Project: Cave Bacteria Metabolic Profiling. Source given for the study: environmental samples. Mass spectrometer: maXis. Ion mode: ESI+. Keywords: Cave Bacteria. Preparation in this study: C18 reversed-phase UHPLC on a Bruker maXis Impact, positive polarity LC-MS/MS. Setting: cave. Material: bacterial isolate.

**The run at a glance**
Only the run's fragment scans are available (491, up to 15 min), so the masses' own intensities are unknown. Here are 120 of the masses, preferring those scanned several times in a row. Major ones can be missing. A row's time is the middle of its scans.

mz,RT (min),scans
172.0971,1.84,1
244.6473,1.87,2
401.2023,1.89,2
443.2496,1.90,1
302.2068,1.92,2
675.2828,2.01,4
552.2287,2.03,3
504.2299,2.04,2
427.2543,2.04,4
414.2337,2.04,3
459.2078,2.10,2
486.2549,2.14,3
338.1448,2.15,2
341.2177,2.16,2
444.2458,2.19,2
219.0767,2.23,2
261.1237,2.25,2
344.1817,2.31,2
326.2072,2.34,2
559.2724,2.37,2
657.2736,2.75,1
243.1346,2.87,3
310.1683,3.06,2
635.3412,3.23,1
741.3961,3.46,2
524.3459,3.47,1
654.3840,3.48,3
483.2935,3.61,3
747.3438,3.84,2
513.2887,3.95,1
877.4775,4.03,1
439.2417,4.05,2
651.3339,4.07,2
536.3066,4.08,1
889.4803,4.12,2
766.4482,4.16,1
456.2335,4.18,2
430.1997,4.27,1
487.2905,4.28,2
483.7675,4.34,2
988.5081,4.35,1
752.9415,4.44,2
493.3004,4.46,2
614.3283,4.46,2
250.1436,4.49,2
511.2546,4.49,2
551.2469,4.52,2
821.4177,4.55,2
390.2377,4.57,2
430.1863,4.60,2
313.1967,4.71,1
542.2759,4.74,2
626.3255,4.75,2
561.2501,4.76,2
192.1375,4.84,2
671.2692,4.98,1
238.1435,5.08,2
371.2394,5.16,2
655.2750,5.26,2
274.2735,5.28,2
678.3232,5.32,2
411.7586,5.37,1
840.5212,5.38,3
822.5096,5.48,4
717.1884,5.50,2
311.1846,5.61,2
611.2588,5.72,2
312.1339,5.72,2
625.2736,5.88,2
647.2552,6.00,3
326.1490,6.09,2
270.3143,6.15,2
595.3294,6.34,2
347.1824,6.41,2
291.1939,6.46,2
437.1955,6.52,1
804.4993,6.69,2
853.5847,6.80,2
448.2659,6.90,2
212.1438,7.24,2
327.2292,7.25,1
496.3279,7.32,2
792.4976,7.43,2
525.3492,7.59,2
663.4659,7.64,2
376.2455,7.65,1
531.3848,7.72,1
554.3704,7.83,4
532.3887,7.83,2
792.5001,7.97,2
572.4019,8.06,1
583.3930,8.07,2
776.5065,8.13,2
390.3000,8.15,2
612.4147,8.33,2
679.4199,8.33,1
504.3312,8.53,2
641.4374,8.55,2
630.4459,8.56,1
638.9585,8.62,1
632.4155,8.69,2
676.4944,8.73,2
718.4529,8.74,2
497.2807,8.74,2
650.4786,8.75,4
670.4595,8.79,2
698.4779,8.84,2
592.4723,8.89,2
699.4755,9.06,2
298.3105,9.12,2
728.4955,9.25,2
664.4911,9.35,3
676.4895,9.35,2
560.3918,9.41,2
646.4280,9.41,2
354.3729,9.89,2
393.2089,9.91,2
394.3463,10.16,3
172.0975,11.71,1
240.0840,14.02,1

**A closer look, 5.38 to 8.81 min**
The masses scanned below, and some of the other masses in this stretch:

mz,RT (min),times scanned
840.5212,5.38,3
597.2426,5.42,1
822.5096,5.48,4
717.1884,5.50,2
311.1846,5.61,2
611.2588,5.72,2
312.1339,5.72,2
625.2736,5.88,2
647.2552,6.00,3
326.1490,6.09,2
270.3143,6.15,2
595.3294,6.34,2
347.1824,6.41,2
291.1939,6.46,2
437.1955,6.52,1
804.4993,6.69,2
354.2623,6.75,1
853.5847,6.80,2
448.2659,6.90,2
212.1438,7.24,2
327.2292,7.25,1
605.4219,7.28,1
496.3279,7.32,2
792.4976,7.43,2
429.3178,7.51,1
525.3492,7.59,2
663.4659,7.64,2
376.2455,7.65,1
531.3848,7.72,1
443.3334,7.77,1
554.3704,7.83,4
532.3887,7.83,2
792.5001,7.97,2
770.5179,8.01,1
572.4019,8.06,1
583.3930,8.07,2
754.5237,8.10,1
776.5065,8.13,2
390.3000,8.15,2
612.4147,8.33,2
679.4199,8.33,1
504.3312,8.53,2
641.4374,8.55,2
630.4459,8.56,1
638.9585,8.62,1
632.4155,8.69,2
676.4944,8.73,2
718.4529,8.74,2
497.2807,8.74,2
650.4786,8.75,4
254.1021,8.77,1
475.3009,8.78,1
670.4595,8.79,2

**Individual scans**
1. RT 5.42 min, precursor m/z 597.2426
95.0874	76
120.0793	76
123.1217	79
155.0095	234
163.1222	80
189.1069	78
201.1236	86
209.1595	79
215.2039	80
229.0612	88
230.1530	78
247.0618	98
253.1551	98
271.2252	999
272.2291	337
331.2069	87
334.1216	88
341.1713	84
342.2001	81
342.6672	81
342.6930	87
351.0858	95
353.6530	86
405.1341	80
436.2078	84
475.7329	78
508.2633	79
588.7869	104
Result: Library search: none. No formula scored well. By mass alone: 95.0874 C7H11+.

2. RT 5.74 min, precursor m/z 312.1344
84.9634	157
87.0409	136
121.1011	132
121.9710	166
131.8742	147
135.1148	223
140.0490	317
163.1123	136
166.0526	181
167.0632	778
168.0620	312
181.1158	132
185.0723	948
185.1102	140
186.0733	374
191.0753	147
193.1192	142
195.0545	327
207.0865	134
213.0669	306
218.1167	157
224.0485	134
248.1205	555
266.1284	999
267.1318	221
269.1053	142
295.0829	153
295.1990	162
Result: C17H18N3O3+; most likely C17H17N3O3 as [M+H]+. No structure assigned. (p = 0.84).
Peaks: 121.1011 C9H13+ | 140.0490 C10H6N+ | 163.1123 C11H15O+ | 185.0723 C11H9N2O+ | 195.0545 C12H7N2O+ | 213.0669 C12H9N2O2+ (C5H9NO lost) | 218.1167 C13H16NO2+ (C4H2N2O lost) | 248.1205 C16H14N3+ (CH2O2 + H2O lost) | 266.1284 C16H16N3O+ (CH2O2 lost)
Ranked candidates for C17H17N3O3 [M+H]+: CC(C)C(NC(=O)c1cc2c(cn1)[nH]c1ccccc12)C(=O)O: 15% | something else: 85%

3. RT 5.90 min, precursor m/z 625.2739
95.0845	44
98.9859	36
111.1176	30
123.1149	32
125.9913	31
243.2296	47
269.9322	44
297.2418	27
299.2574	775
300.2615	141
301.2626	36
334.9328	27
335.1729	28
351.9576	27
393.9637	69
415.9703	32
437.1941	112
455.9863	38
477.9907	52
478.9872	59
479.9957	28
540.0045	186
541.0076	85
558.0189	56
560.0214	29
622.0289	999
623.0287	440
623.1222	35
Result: C24H51O14P2+; most likely C24H50O14P2 as [M+H]+. No structure assigned. Some main peaks are unassigned, so the spectrum may be mixed.

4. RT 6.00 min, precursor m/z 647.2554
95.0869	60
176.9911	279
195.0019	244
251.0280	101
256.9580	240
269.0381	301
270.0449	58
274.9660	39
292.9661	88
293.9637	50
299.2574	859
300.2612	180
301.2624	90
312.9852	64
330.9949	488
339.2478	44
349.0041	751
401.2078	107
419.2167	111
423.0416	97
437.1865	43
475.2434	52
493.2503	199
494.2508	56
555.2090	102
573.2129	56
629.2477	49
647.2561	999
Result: C24H50NaO14P2+; most likely C24H50O14P2 as [M+Na]+. No structure assigned. (p = 0.78).
Peaks: 95.0869 C7H11+ | 176.9911 C3H7NaO5P+ | 195.0019 C3H9NaO6P+ | 299.2574 C18H35O3+ | 401.2078 C18H35NaO6P+ | 629.2477 C24H48NaO13P2+ (H2O lost) | 647.2561 C24H50NaO14P2+ precursor
Ranked candidates for C24H50O14P2 [M+Na]+: CCC(C)CCCCCCCCCCC(=O)OCC(O)COP(=O)(O)OCC(O)COP(=O)(O)OCC(O)CO (in silico): 7% | CCCCCCCCCCCCCCC(=O)OCC(O)COP(=O)(O)OCC(O)COP(=O)(O)OCC(O)CO (in silico): 3% | something else: 90%

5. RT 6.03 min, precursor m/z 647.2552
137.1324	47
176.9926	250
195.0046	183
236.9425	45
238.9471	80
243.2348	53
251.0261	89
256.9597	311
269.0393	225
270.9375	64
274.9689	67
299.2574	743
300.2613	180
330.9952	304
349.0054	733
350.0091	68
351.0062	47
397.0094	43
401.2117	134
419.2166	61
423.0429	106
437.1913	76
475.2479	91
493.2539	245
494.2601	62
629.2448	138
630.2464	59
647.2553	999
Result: C24H50NaO14P2+; most likely C24H50O14P2 as [M+Na]+. No structure assigned. (p = 0.77).
Peaks: 137.1324 C10H17+ | 176.9926 C3H7NaO5P+ | 238.9471 C3H6NaO7P2+ | 243.2348 C15H31O2+ | 299.2574 C18H35O3+ | 629.2448 C24H48NaO13P2+ (H2O lost) | 647.2553 C24H50NaO14P2+ precursor
Ranked candidates for C24H50O14P2 [M+Na]+: CCC(C)CCCCCCCCCCC(=O)OCC(O)COP(=O)(O)OCC(O)COP(=O)(O)OCC(O)CO (in silico): 7% | CCCCCCCCCCCCCCC(=O)OCC(O)COP(=O)(O)OCC(O)COP(=O)(O)OCC(O)CO (in silico): 3% | something else: 90%

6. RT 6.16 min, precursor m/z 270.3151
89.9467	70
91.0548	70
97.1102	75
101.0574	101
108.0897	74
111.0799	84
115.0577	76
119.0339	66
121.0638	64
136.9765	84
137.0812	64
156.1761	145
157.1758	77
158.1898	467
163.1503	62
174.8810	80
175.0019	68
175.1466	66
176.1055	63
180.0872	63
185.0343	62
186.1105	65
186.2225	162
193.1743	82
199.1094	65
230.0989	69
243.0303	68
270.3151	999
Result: Tentative composition C18H40N+.

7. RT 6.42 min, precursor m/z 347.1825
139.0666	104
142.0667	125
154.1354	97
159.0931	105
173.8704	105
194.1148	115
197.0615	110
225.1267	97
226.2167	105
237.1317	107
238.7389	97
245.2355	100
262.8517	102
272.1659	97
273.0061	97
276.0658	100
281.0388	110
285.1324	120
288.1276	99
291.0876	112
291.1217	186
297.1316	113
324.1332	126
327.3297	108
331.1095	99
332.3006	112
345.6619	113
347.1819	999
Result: Tentative composition C18H28NaO5+. Another ion of the same compound would help confirm this. Some main peaks are unassigned, so the spectrum may be mixed.

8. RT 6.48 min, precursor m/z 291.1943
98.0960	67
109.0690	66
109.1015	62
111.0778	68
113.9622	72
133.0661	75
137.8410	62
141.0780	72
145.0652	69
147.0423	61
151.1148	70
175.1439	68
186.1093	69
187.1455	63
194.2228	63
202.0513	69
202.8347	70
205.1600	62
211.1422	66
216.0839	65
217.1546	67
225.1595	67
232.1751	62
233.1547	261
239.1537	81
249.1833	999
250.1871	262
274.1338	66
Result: Tentative composition C18H27O3+. (p = 0.86).
Peaks: 109.1015 C8H13+ | 133.0661 C9H9O+ | 145.0652 C10H9O+ | 147.0423 C9H7O2+ | 205.1600 C14H21O+ (C4H6O2 lost) | 233.1547 C15H21O2+ (C3H6O lost) | 249.1833 C16H25O2+ (C2H2O lost)

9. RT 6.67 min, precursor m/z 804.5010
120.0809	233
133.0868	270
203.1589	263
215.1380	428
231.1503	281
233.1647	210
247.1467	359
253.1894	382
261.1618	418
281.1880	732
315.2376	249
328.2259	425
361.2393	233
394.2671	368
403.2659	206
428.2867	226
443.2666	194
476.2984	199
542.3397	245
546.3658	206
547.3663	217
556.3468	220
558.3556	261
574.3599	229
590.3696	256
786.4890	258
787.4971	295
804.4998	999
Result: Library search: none. No formula scored well. Mass differences fit H2O to 786.4890.

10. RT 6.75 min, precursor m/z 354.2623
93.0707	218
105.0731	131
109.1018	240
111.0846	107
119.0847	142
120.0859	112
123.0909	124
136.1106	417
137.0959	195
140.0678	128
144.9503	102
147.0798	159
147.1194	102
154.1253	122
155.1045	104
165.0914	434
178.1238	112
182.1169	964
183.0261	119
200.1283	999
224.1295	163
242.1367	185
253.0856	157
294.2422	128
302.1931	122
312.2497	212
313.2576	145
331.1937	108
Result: Tentative composition C20H36NO4+. (p = 0.88).
Peaks: 93.0707 C7H9+ | 109.1018 C8H13+ | 119.0847 C9H11+ | 136.1106 C9H14N+ | 137.0959 C9H13O+ | 147.0798 C10H11O+ | 165.0914 C10H13O2+ | 178.1238 C11H16NO+ | 182.1169 C10H16NO2+ | 200.1283 C10H18NO3+ | 224.1295 C12H18NO3+ | 242.1367 C12H20NO4+ | 294.2422 C18H32NO2+ (C2H4O2 lost)

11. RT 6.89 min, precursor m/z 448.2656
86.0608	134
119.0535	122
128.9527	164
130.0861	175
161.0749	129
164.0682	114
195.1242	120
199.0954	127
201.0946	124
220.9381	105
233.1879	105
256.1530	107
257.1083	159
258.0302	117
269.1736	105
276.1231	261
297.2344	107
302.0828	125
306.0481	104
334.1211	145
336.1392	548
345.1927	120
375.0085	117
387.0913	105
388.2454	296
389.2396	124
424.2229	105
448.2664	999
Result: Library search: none. No formula scored well. Mass differences fit C2H4O2 to 388.2454. By mass alone: 86.0608 C4H8NO+.

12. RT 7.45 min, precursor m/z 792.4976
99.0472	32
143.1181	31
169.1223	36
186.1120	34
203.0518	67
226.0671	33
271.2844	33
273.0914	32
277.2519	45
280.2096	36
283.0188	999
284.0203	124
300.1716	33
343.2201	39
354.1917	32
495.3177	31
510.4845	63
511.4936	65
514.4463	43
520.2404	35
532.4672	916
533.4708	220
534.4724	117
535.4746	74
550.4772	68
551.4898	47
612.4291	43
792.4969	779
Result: Probably PI-Cer 32:0;O3, C38H76NO12P, as [M+Na]+. (p = 0.82).
Peaks: 203.0518 C6H12NaO6+ | 792.4969 C38H76NNaO12P+ precursor

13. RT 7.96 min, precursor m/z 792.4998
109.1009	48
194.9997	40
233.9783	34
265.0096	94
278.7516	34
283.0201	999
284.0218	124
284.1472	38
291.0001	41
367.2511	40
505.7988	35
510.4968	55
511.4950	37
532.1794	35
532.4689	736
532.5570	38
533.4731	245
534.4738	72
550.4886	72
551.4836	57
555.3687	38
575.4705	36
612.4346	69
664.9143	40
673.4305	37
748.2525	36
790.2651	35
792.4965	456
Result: Probably PI-Cer 32:0;O3, C38H76NO12P, as [M+Na]+. (p = 0.81).
Peaks: 109.1009 C8H13+ | 510.4968 C34H65NNa+ | 612.4346 C32H64NNaO6P+ | 792.4965 C38H76NNaO12P+ precursor

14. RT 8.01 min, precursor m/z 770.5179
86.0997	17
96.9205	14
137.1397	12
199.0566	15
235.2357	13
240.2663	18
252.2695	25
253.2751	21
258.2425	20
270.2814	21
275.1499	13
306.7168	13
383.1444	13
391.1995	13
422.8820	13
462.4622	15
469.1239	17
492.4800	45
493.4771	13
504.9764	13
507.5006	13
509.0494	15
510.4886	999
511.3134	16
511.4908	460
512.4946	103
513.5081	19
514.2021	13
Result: Elutes with scan 13, and together they fit one molecule, C38H76NO12P, as [M+Na]+ there and [M+H]+ here. That would make the ion C38H77NO12P+.
Peaks: 492.4800 C32H62NO2+ | 510.4886 C32H64NO3+

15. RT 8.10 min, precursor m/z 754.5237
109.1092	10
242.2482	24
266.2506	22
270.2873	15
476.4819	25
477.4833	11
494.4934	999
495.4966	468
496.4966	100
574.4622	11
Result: C38H77NO11P+; most likely C38H76NO11P as [M+H]+. No structure assigned. (p = 0.82).
Peaks: 494.4934 C32H64NO2+

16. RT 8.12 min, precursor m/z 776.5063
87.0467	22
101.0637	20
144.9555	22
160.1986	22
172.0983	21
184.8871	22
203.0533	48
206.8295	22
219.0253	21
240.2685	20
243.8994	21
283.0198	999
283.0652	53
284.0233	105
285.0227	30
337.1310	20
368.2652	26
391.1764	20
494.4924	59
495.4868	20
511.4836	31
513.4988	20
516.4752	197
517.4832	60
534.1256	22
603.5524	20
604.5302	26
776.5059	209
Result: Elutes with scan 15, and together they fit one molecule, C38H76NO11P, as [M+H]+ there and [M+Na]+ here. Probably PI-Cer 32:0;O2, C38H76NO11P, as [M+Na]+. Another ion of the same compound would help confirm this. (p = 0.76).
Peaks: 494.4924 C32H64NO2+ | 776.5059 C38H76NNaO11P+ precursor

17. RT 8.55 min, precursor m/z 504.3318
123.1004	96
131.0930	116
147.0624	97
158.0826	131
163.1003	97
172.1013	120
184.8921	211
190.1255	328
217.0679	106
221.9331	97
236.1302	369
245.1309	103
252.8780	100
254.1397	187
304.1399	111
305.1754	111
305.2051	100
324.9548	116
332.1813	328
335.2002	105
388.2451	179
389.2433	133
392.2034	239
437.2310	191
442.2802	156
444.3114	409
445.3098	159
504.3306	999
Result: C27H47NNaO6+; most likely C27H47NO6 as [M+Na]+. No structure assigned. A better scan would help confirm this. (p = 0.79).
Peaks: 158.0826 C7H12NO3+ | 217.0679 C7H14NaO6+ | 236.1302 C13H18NO3+ | 254.1397 C13H20NO4+ | 332.1813 C17H27NNaO4+ | 388.2451 C21H35NNaO4+ | 392.2034 C19H31NNaO6+ | 504.3306 C27H47NNaO6+ precursor

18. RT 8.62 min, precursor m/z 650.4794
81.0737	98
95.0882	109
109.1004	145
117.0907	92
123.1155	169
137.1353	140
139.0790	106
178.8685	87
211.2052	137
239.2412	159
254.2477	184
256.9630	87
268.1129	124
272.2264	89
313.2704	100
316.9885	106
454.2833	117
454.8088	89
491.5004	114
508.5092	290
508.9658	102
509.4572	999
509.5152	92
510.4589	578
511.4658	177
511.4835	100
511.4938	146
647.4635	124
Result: C34H69NO8P+; most likely C34H68NO8P as [M+H]+. No structure assigned. (p = 0.81).
Peaks: 109.1004 C8H13+ | 117.0907 C6H13O2+ | 123.1155 C9H15+ | 211.2052 C14H27O+ | 254.2477 C16H32NO+ | 313.2704 C19H37O3+ | 508.5092 C33H66NO2+ | 509.4572 C32H61O4+

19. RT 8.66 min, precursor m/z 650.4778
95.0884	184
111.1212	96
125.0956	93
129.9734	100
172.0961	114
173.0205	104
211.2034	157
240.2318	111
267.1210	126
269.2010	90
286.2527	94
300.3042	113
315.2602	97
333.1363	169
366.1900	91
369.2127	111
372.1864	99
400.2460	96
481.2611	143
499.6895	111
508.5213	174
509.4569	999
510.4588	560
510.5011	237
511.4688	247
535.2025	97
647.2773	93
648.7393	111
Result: Lipid: PE 29:0 (C34H68NO8P, [M+H]+).
Peaks: 125.0956 C8H13O+ | 172.0961 C8H14NO3+ | 173.0205 C3H10O6P+ | 211.2034 C14H27O+ | 240.2318 C15H30NO+ | 267.1210 C14H19O5+ | 286.2527 C20H32N+ | 400.2460 C17H39NO7P+ | 509.4569 C32H61O4+

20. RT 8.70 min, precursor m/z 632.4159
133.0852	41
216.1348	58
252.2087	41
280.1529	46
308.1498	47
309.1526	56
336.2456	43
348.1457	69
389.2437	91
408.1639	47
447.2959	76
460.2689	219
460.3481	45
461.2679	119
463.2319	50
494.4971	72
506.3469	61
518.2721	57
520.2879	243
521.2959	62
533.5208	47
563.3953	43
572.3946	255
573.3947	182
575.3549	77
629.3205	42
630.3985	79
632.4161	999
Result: Tentative composition C34H59NNaO8+. A better scan would help confirm this. (p = 0.73).
Peaks: 216.1348 C12H19NNaO+ | 309.1526 C13H25O8+ | 348.1457 C16H23NNaO6+ | 408.1639 C18H27NNaO8+ | 460.2689 C24H39NNaO6+ | 463.2319 C23H36NaO8+ | 518.2721 C26H41NNaO8+ | 520.2879 C26H43NNaO8+ | 575.3549 C31H52NaO8+ (C3H7N lost) | 632.4161 C34H59NNaO8+ precursor

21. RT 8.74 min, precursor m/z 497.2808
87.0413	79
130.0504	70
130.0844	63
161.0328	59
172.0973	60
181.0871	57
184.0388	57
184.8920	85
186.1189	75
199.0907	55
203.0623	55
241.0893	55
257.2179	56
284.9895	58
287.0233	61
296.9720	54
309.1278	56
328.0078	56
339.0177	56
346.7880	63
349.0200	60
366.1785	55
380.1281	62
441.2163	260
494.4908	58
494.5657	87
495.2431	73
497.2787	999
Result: Tentative composition C28H43NaO4P+. Another ion of the same compound would help confirm this.

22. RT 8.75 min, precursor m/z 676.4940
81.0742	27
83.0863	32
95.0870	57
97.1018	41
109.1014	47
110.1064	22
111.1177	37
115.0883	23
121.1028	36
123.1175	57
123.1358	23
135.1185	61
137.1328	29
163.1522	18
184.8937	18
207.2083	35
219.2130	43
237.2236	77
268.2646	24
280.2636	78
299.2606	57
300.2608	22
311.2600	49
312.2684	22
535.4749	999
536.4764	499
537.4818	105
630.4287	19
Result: Level 3: PE 31:1 | C36H70NO8P | [M+H]+. Sum composition; the individual chains are not resolved.
Peaks: 95.0870 C7H11+ | 97.1018 C7H13+ | 109.1014 C8H13+ | 123.1175 C9H15+ | 135.1185 C10H15+ | 219.2130 C16H27+ | 237.2236 C16H29O+ | 280.2636 C18H34NO+ | 311.2600 C19H35O3+ | 535.4749 C34H63O4+

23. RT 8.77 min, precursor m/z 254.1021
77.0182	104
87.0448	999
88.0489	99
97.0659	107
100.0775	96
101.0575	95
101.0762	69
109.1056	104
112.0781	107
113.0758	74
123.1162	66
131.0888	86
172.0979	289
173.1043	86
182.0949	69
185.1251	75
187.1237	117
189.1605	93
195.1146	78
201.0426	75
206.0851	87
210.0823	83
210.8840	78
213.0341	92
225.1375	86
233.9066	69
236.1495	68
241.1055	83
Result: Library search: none. Ranked ion formulas (unconfirmed): C12H16NO5+ 0.23. By mass alone: 100.0775 C5H10NO+, 87.0448 C4H7O2+.

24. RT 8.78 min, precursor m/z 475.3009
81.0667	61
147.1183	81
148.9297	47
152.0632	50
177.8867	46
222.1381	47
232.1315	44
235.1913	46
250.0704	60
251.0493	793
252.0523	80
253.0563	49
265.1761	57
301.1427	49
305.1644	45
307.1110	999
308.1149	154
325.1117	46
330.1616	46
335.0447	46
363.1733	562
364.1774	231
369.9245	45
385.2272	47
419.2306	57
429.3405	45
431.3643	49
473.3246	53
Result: [M+H]+ of C28H43O4P; best candidate, uncertain: bis(2,4-ditert-butylphenyl) hydrogen phosphate, CC(C)(C)c1ccc(OP(=O)(O)Oc2ccc(C(C)(C)C)cc2C(C)(C)C)c(C(C)(C)C)c1. (p = 0.66).
Peaks: 147.1183 C11H15+ | 307.1110 C16H20O4P+ | 363.1733 C20H28O4P+ | 419.2306 C24H36O4P+ (C4H8 lost)
Ranked candidates for C28H43O4P [M+H]+: bis(2,4-ditert-butylphenyl) hydrogen phosphate, CC(C)(C)c1ccc(OP(=O)(O)Oc2ccc(C(C)(C)C)cc2C(C)(C)C)c(C(C)(C)C)c1: 66% | something else: 34%

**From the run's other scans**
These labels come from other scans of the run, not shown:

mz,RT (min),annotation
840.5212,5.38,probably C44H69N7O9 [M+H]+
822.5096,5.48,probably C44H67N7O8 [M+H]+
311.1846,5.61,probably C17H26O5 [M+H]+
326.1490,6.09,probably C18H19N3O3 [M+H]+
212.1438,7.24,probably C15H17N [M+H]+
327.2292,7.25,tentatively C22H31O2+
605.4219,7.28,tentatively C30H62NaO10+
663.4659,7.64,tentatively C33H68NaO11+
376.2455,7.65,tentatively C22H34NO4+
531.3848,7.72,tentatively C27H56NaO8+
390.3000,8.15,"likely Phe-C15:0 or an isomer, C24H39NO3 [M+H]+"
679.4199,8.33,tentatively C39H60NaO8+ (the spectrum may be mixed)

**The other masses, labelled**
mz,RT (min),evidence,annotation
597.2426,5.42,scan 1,unlabelled
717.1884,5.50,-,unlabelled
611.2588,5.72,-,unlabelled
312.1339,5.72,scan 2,probably C17H17N3O3 [M+H]+
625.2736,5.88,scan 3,probably C24H50O14P2 [M+H]+ (the spectrum may be mixed)
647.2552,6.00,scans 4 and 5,probably C24H50O14P2 [M+Na]+
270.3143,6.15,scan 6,tentatively C18H40N+
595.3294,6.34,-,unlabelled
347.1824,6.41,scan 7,tentatively C18H28NaO5+ (the spectrum may be mixed)
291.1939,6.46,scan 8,tentatively C18H27O3+
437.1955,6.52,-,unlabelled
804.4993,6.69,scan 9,unlabelled
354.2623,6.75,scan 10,tentatively C20H36NO4+
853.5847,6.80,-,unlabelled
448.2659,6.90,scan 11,unlabelled
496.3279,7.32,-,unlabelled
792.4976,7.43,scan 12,"likely PI-Cer 32:0;O3, C38H76NO12P [M+Na]+"
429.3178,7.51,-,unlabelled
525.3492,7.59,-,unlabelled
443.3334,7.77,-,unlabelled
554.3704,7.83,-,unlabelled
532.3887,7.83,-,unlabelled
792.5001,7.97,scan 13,"likely PI-Cer 32:0;O3, C38H76NO12P [M+Na]+"
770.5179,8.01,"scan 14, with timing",probably [M+H]+ of the molecule that gives 792.5001 (likely PI-Cer 32:0;O3)
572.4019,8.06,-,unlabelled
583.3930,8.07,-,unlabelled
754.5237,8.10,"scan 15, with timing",probably [M+H]+ of the molecule that gives 776.5065 (likely PI-Cer 32:0;O2)
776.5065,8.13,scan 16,"likely PI-Cer 32:0;O2, C38H76NO11P [M+Na]+"
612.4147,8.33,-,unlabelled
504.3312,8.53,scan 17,probably C27H47NO6 [M+Na]+
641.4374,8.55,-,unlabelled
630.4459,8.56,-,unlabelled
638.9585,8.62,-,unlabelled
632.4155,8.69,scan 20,tentatively C34H59NNaO8+
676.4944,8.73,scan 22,"PE 31:1, C36H70NO8P [M+H]+"
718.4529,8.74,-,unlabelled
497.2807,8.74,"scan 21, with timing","probably [M+Na]+ of the molecule that gives 475.3009 (C28H43O4P), usually a lab contaminant"
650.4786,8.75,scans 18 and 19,"PE 29:0, C34H68NO8P [M+H]+"
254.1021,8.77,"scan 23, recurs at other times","unlabelled (perhaps background, or a peak's tail)"
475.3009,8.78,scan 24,"tentatively bis(2,4-ditert-butylphenyl) hydrogen phosphate, C28H43O4P [M+H]+, usually a lab contaminant"
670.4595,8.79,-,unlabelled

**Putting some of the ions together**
- At 7.97 min, 2 masses probably come from one molecule, likely PI-Cer 32:0;O3 (C38H76NO12P): 792.5001 [M+Na]+ and 770.5179 [M+H]+.
- At 8.13 min, 2 masses probably come from one molecule, likely PI-Cer 32:0;O2 (C38H76NO11P): 776.5065 [M+Na]+ and 754.5237 [M+H]+.
- At 8.78 min, 2 masses probably come from one molecule, tentatively bis(2,4-ditert-butylphenyl) hydrogen phosphate (C28H43O4P), usually a lab contaminant: 475.3009 [M+H]+ and 497.2807 [M+Na]+.